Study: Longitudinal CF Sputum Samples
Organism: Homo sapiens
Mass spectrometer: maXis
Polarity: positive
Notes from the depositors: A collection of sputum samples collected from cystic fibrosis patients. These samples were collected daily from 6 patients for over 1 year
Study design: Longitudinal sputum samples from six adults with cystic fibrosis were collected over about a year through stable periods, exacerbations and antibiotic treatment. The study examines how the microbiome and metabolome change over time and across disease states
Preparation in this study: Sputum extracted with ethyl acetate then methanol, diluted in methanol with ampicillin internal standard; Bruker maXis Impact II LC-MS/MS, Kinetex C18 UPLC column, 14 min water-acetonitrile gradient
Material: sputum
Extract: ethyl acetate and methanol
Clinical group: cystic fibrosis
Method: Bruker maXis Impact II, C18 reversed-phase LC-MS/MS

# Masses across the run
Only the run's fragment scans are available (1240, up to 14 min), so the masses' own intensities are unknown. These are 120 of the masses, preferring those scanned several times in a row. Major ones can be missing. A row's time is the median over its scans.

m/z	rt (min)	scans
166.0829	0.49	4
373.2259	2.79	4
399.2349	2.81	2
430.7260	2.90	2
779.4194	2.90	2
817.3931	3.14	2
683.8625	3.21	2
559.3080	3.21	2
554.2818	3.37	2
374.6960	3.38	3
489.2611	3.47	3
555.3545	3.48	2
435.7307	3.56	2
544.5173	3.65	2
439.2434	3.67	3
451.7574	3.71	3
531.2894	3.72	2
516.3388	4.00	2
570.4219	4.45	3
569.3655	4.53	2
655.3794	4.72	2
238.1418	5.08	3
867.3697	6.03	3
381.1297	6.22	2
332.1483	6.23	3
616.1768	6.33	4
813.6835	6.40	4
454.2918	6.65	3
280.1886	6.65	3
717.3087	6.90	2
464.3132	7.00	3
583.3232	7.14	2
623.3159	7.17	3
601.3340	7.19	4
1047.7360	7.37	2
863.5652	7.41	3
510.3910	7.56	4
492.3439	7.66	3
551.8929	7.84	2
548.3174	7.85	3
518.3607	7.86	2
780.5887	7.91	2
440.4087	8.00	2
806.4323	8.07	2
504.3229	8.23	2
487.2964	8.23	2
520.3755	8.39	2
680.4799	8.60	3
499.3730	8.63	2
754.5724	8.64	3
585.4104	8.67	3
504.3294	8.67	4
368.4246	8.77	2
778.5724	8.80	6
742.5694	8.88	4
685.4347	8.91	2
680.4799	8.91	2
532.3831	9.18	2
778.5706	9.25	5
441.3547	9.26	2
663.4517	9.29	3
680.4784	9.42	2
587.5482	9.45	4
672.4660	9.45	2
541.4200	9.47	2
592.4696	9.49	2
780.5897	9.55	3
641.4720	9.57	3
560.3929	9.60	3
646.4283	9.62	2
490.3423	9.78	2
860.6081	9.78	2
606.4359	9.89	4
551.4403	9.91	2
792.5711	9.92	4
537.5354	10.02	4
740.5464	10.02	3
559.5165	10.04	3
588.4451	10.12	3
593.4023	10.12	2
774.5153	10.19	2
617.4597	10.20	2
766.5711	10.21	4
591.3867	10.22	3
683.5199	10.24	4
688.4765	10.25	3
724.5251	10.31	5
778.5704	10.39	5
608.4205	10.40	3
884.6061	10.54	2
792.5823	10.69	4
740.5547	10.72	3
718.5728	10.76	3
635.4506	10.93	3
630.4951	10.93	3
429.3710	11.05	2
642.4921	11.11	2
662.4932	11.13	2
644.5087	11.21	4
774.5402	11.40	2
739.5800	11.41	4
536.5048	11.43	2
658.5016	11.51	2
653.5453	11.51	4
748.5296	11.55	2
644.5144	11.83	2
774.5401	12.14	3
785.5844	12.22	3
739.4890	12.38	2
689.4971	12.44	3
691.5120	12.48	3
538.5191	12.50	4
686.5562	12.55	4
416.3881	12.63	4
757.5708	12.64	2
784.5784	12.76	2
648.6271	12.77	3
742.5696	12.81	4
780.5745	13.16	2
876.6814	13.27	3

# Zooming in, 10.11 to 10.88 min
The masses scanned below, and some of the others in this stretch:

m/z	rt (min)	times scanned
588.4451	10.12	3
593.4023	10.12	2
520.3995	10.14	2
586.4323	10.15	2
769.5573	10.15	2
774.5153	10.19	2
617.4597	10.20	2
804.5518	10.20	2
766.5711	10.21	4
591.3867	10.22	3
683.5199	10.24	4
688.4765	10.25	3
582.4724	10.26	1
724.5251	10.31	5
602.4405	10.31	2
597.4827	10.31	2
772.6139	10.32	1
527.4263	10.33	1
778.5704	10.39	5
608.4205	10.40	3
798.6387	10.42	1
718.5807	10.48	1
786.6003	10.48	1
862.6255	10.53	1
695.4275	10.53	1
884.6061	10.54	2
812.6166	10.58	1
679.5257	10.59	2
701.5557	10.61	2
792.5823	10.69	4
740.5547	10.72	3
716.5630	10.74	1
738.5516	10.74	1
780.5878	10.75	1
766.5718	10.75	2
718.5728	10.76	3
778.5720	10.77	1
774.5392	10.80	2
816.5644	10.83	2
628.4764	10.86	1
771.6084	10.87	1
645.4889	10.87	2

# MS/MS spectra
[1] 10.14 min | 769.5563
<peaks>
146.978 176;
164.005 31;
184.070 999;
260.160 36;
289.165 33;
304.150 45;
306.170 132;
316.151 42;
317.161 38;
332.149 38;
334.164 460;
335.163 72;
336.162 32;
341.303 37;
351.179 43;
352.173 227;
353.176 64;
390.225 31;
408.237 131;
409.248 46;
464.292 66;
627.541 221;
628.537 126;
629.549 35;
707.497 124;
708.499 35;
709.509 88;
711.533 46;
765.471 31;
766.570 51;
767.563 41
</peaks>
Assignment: Ion formula probably C43H79NO8P+. What was isolated is the M+1 isotope of that ion.

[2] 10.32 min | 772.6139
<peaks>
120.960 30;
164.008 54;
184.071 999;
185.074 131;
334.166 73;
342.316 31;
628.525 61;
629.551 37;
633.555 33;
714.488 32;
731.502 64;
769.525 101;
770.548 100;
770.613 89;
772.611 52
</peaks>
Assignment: Ion formula probably C44H87NO7P+. This scan alone may not settle the call. Estimated probability 0.56.

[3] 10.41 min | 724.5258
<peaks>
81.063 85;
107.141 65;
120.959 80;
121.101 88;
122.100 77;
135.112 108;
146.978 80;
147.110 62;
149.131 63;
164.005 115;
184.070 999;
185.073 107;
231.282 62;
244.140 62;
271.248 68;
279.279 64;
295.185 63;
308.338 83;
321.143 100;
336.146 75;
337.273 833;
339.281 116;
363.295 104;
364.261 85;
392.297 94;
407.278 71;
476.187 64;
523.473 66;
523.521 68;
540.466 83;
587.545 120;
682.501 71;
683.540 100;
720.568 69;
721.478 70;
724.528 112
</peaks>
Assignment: Ion formula probably C41H75NO7P+.

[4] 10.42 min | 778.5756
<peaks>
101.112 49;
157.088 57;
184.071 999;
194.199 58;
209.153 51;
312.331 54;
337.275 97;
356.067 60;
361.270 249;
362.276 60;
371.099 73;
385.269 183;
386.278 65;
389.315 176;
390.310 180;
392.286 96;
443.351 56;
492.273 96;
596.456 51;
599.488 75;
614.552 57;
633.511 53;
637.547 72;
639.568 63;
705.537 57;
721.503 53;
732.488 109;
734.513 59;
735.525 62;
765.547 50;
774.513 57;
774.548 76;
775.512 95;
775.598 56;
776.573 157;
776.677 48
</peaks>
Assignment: Ion formula probably C45H81NO7P+. Estimated probability 0.65.
Peaks: 209.153 C13H21O2+; 337.275 C21H37O3+; 361.270 C23H37O3+; 386.278 C21H41NO3P+; 389.315 C22H46O3P+; 390.310 C21H45NO3P+; 443.351 C29H47O3+; 614.552 C40H72NO3+; 639.568 C43H75O3+; 734.513 C42H73NO7P+; 735.525 C43H76O7P+

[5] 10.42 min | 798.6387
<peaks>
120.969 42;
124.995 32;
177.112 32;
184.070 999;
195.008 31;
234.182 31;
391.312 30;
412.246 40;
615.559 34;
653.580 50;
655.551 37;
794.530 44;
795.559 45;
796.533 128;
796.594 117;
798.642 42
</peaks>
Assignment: Ion formula probably C46H89NO7P+.

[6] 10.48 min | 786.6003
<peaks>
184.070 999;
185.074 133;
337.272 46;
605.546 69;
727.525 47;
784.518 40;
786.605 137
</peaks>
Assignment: Ion formula probably C44H85NO8P+.

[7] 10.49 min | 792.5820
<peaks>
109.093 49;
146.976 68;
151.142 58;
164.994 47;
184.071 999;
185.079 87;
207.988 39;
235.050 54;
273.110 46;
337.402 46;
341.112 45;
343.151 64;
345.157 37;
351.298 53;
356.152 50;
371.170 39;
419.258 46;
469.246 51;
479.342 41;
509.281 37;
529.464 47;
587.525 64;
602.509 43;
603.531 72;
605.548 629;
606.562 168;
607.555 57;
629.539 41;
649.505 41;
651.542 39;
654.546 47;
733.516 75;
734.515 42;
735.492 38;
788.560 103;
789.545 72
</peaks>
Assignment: Ion formula probably C46H83NO7P+. This scan alone may not settle the call.

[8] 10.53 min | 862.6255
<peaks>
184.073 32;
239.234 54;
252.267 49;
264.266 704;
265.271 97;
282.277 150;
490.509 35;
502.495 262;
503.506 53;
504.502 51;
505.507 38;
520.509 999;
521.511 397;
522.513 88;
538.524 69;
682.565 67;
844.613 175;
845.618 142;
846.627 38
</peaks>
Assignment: C46H87NO13, seen as [M+H]+: Hex2Cer 18:1;O2/16:0.
Peaks: 252.267 C17H34N+; 264.266 C18H34N+; 282.277 C18H36NO+; 502.495 C34H64NO+; 520.509 C34H66NO2+; 682.565 C40H76NO7+; 844.613 C46H86NO12+

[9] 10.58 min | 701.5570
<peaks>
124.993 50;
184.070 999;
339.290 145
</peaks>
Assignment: Ion formula probably C39H78N2O6P+.

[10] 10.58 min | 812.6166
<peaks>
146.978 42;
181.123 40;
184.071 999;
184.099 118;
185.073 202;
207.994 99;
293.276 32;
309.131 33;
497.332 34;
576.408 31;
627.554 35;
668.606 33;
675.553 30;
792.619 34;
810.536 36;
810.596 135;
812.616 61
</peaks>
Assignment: Composition C46H87NO8P+; not identified further. Estimated probability 1.00. Likely class: Glycerophospholipids.

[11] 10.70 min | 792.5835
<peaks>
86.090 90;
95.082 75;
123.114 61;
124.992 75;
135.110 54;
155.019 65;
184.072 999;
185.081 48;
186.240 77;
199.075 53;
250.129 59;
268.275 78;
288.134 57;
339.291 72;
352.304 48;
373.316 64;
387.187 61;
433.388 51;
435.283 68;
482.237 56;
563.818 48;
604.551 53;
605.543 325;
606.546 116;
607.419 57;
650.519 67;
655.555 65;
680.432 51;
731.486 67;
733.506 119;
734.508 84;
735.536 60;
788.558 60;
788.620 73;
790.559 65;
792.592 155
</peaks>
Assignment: A weak lead: PC O-38:6, C46H82NO7P, [M+H]+. This scan alone may not settle the call. Estimated probability 0.65.
Peaks: 185.081 C9H13O4+; 199.075 C13H11O2+; 288.134 C13H23NO4P+; 734.508 C42H73NO7P+; 735.536 C43H76O7P+; 792.592 C46H83NO7P+ precursor

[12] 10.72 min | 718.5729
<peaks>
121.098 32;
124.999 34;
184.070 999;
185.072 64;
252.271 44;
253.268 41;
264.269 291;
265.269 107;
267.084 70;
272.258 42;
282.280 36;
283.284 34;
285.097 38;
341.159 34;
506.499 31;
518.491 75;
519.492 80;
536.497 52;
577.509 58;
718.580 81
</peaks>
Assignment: Composition C40H81NO7P+; not identified further.

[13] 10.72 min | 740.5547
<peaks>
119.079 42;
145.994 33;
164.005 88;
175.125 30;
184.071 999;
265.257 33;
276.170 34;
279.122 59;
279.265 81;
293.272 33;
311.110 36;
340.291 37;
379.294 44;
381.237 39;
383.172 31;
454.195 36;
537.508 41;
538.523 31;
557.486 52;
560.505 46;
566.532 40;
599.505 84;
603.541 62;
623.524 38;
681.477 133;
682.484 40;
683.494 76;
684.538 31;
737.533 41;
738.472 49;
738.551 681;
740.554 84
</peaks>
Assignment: Ion formula probably C42H79NO7P+. This scan alone may not settle the call. Estimated probability 0.85.
Peaks: 379.294 C20H44O4P+; 560.505 C36H66NO3+; 566.532 C39H68NO+; 599.505 C39H67O4+; 681.477 C39H70O7P+; 683.494 C39H72O7P+

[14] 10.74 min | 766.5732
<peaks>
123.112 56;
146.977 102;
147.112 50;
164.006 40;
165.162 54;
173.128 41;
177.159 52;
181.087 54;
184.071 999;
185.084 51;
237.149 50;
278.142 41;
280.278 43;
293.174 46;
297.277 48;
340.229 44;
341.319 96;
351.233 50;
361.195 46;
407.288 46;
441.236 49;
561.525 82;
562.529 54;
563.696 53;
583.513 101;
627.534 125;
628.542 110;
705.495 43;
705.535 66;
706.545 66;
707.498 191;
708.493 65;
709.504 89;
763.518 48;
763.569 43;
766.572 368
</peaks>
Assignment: Ion formula probably C44H81NO7P+. Estimated probability 0.75. Likely class: Glycerophospholipids.
Peaks: 165.162 C12H21+; 237.149 C14H21O3+; 293.174 C17H25O4+; 297.277 C19H37O2+; 341.319 C25H41+; 351.233 C24H31O2+; 441.236 C23H38O6P+; 561.525 C37H69O3+; 627.534 C41H71O4+; 628.542 C37H75NO4P+; 706.545 C42H77NO5P+; 707.498 C41H72O7P+; 708.493 C40H71NO7P+; 766.572 C44H81NO7P+ precursor

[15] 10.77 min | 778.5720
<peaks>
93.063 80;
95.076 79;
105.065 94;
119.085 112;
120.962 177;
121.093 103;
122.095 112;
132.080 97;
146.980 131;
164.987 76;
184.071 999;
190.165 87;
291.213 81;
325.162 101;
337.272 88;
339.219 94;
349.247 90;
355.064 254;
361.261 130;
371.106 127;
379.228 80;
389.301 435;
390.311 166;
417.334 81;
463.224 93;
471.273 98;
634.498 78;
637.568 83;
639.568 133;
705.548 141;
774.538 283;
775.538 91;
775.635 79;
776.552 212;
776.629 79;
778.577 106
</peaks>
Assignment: Likely formula C45H80NO7P ([M+H]+, ion C45H81NO7P+). Estimated probability 0.70.
Peaks: 119.085 C9H11+; 122.095 C8H12N+; 132.080 C9H10N+; 337.272 C21H37O3+; 349.247 C18H38O4P+; 379.228 C25H31O3+; 389.301 C25H41O3+; 417.334 C27H45O3+; 637.568 C40H78O3P+; 639.568 C43H75O3+; 778.577 C45H81NO7P+ precursor

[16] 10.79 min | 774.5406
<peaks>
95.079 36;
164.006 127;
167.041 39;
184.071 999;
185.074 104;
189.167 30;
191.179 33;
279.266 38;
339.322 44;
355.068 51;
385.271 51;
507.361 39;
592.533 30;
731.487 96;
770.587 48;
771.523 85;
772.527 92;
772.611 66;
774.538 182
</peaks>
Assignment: Ion formula probably C45H77NO7P+. This scan alone may not settle the call. Estimated probability 0.73.
Peaks: 339.322 C22H43O2+; 774.538 C45H77NO7P+ precursor

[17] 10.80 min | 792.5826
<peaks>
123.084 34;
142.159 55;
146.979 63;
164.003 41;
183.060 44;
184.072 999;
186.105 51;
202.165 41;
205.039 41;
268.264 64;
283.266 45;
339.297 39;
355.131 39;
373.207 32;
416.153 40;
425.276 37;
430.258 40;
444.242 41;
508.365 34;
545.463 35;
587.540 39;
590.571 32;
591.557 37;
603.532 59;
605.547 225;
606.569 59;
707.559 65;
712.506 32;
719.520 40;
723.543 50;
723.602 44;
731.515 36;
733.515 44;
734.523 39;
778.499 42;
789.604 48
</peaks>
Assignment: A weak lead: PC O-38:6, C46H82NO7P, [M+H]+. This scan alone may not settle the call. Estimated probability 0.66.
Peaks: 142.159 C9H20N+; 268.264 C17H34NO+; 603.532 C39H71O4+; 605.547 C39H73O4+; 733.515 C43H74O7P+

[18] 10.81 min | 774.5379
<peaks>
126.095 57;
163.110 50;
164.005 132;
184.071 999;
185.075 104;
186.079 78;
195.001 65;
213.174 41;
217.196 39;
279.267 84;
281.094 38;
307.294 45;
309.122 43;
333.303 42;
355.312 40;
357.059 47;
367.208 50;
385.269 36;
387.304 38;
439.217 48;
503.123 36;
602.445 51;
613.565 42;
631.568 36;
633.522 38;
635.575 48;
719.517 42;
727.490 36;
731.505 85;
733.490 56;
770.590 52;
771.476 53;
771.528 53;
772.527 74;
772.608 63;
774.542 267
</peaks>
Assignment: Ion formula probably C45H77NO7P+. Estimated probability 0.75. Likely class: Glycerophospholipids.
Peaks: 163.110 C11H15O+; 279.267 C19H35O+; 309.122 C16H22O4P+; 635.575 C44H75O2+; 731.505 C43H72O7P+; 774.542 C45H77NO7P+ precursor

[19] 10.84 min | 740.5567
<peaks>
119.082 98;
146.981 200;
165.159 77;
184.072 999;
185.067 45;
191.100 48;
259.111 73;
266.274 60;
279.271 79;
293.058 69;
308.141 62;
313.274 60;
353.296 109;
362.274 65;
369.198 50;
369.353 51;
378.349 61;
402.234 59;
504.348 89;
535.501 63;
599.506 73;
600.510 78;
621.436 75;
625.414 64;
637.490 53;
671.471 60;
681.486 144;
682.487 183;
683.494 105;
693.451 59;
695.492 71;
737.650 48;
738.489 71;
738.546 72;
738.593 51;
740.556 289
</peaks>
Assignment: Ion formula probably C40H80NNaO7P+. Another ion of the same compound would help confirm this. Estimated probability 0.77.
Peaks: 146.981 C2H5NaO4P+; 313.274 C19H37O3+; 369.353 C27H45+; 599.506 C39H67O4+; 625.414 C33H63NaO7P+; 681.486 C37H71NaO7P+; 683.494 C37H73NaO7P+; 695.492 C38H73NaO7P+; 740.556 C40H80NNaO7P+ precursor

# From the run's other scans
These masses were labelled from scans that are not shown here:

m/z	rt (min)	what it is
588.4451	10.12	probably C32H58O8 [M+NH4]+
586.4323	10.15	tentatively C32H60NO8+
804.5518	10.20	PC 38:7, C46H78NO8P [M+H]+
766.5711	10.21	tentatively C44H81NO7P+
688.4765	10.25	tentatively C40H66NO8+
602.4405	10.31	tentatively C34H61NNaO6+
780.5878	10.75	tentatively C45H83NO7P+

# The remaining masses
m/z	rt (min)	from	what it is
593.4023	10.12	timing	probably [M+Na]+ of the molecule that gives 588.4451 (C32H58O8)
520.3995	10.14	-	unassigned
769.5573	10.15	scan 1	perhaps an isotope peak of C43H79NO8P+
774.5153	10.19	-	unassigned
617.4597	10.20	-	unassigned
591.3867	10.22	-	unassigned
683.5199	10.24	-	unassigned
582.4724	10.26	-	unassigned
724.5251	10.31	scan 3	tentatively C41H75NO7P+
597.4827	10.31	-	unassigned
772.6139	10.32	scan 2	tentatively C44H87NO7P+
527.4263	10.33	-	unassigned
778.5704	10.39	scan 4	tentatively C45H81NO7P+
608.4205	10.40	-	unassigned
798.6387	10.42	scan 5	tentatively C46H89NO7P+
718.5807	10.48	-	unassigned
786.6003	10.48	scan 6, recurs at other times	tentatively C44H85NO8P+ (perhaps background, or a peak's tail)
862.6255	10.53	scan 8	putatively Hex2Cer 18:1;O2/16:0, C46H87NO13 [M+H]+
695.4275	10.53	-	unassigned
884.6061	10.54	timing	probably [M+Na]+ of the molecule that gives 862.6255 (putatively Hex2Cer 18:1;O2/16:0)
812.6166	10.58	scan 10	C46H87NO8P+
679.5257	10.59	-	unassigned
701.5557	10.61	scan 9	tentatively C39H78N2O6P+
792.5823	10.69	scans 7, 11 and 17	tentatively PC O-38:6, C46H82NO7P [M+H]+
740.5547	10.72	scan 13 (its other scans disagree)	tentatively C42H79NO7P+
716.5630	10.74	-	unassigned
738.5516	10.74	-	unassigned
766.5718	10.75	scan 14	tentatively C44H81NO7P+
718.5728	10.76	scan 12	probably C40H81NO7P+
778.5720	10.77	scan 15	probably C45H80NO7P [M+H]+
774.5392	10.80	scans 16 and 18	tentatively C45H77NO7P+
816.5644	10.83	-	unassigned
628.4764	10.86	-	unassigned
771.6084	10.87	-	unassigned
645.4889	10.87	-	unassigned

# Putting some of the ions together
- At 10.12 min, 2 masses probably come from one molecule, C32H58O8: 588.4451 [M+NH4]+ and 593.4023 [M+Na]+.
- At 10.53 min, 2 masses probably come from one molecule, putatively Hex2Cer 18:1;O2/16:0 (C46H87NO13): 862.6255 [M+H]+ and 884.6061 [M+Na]+.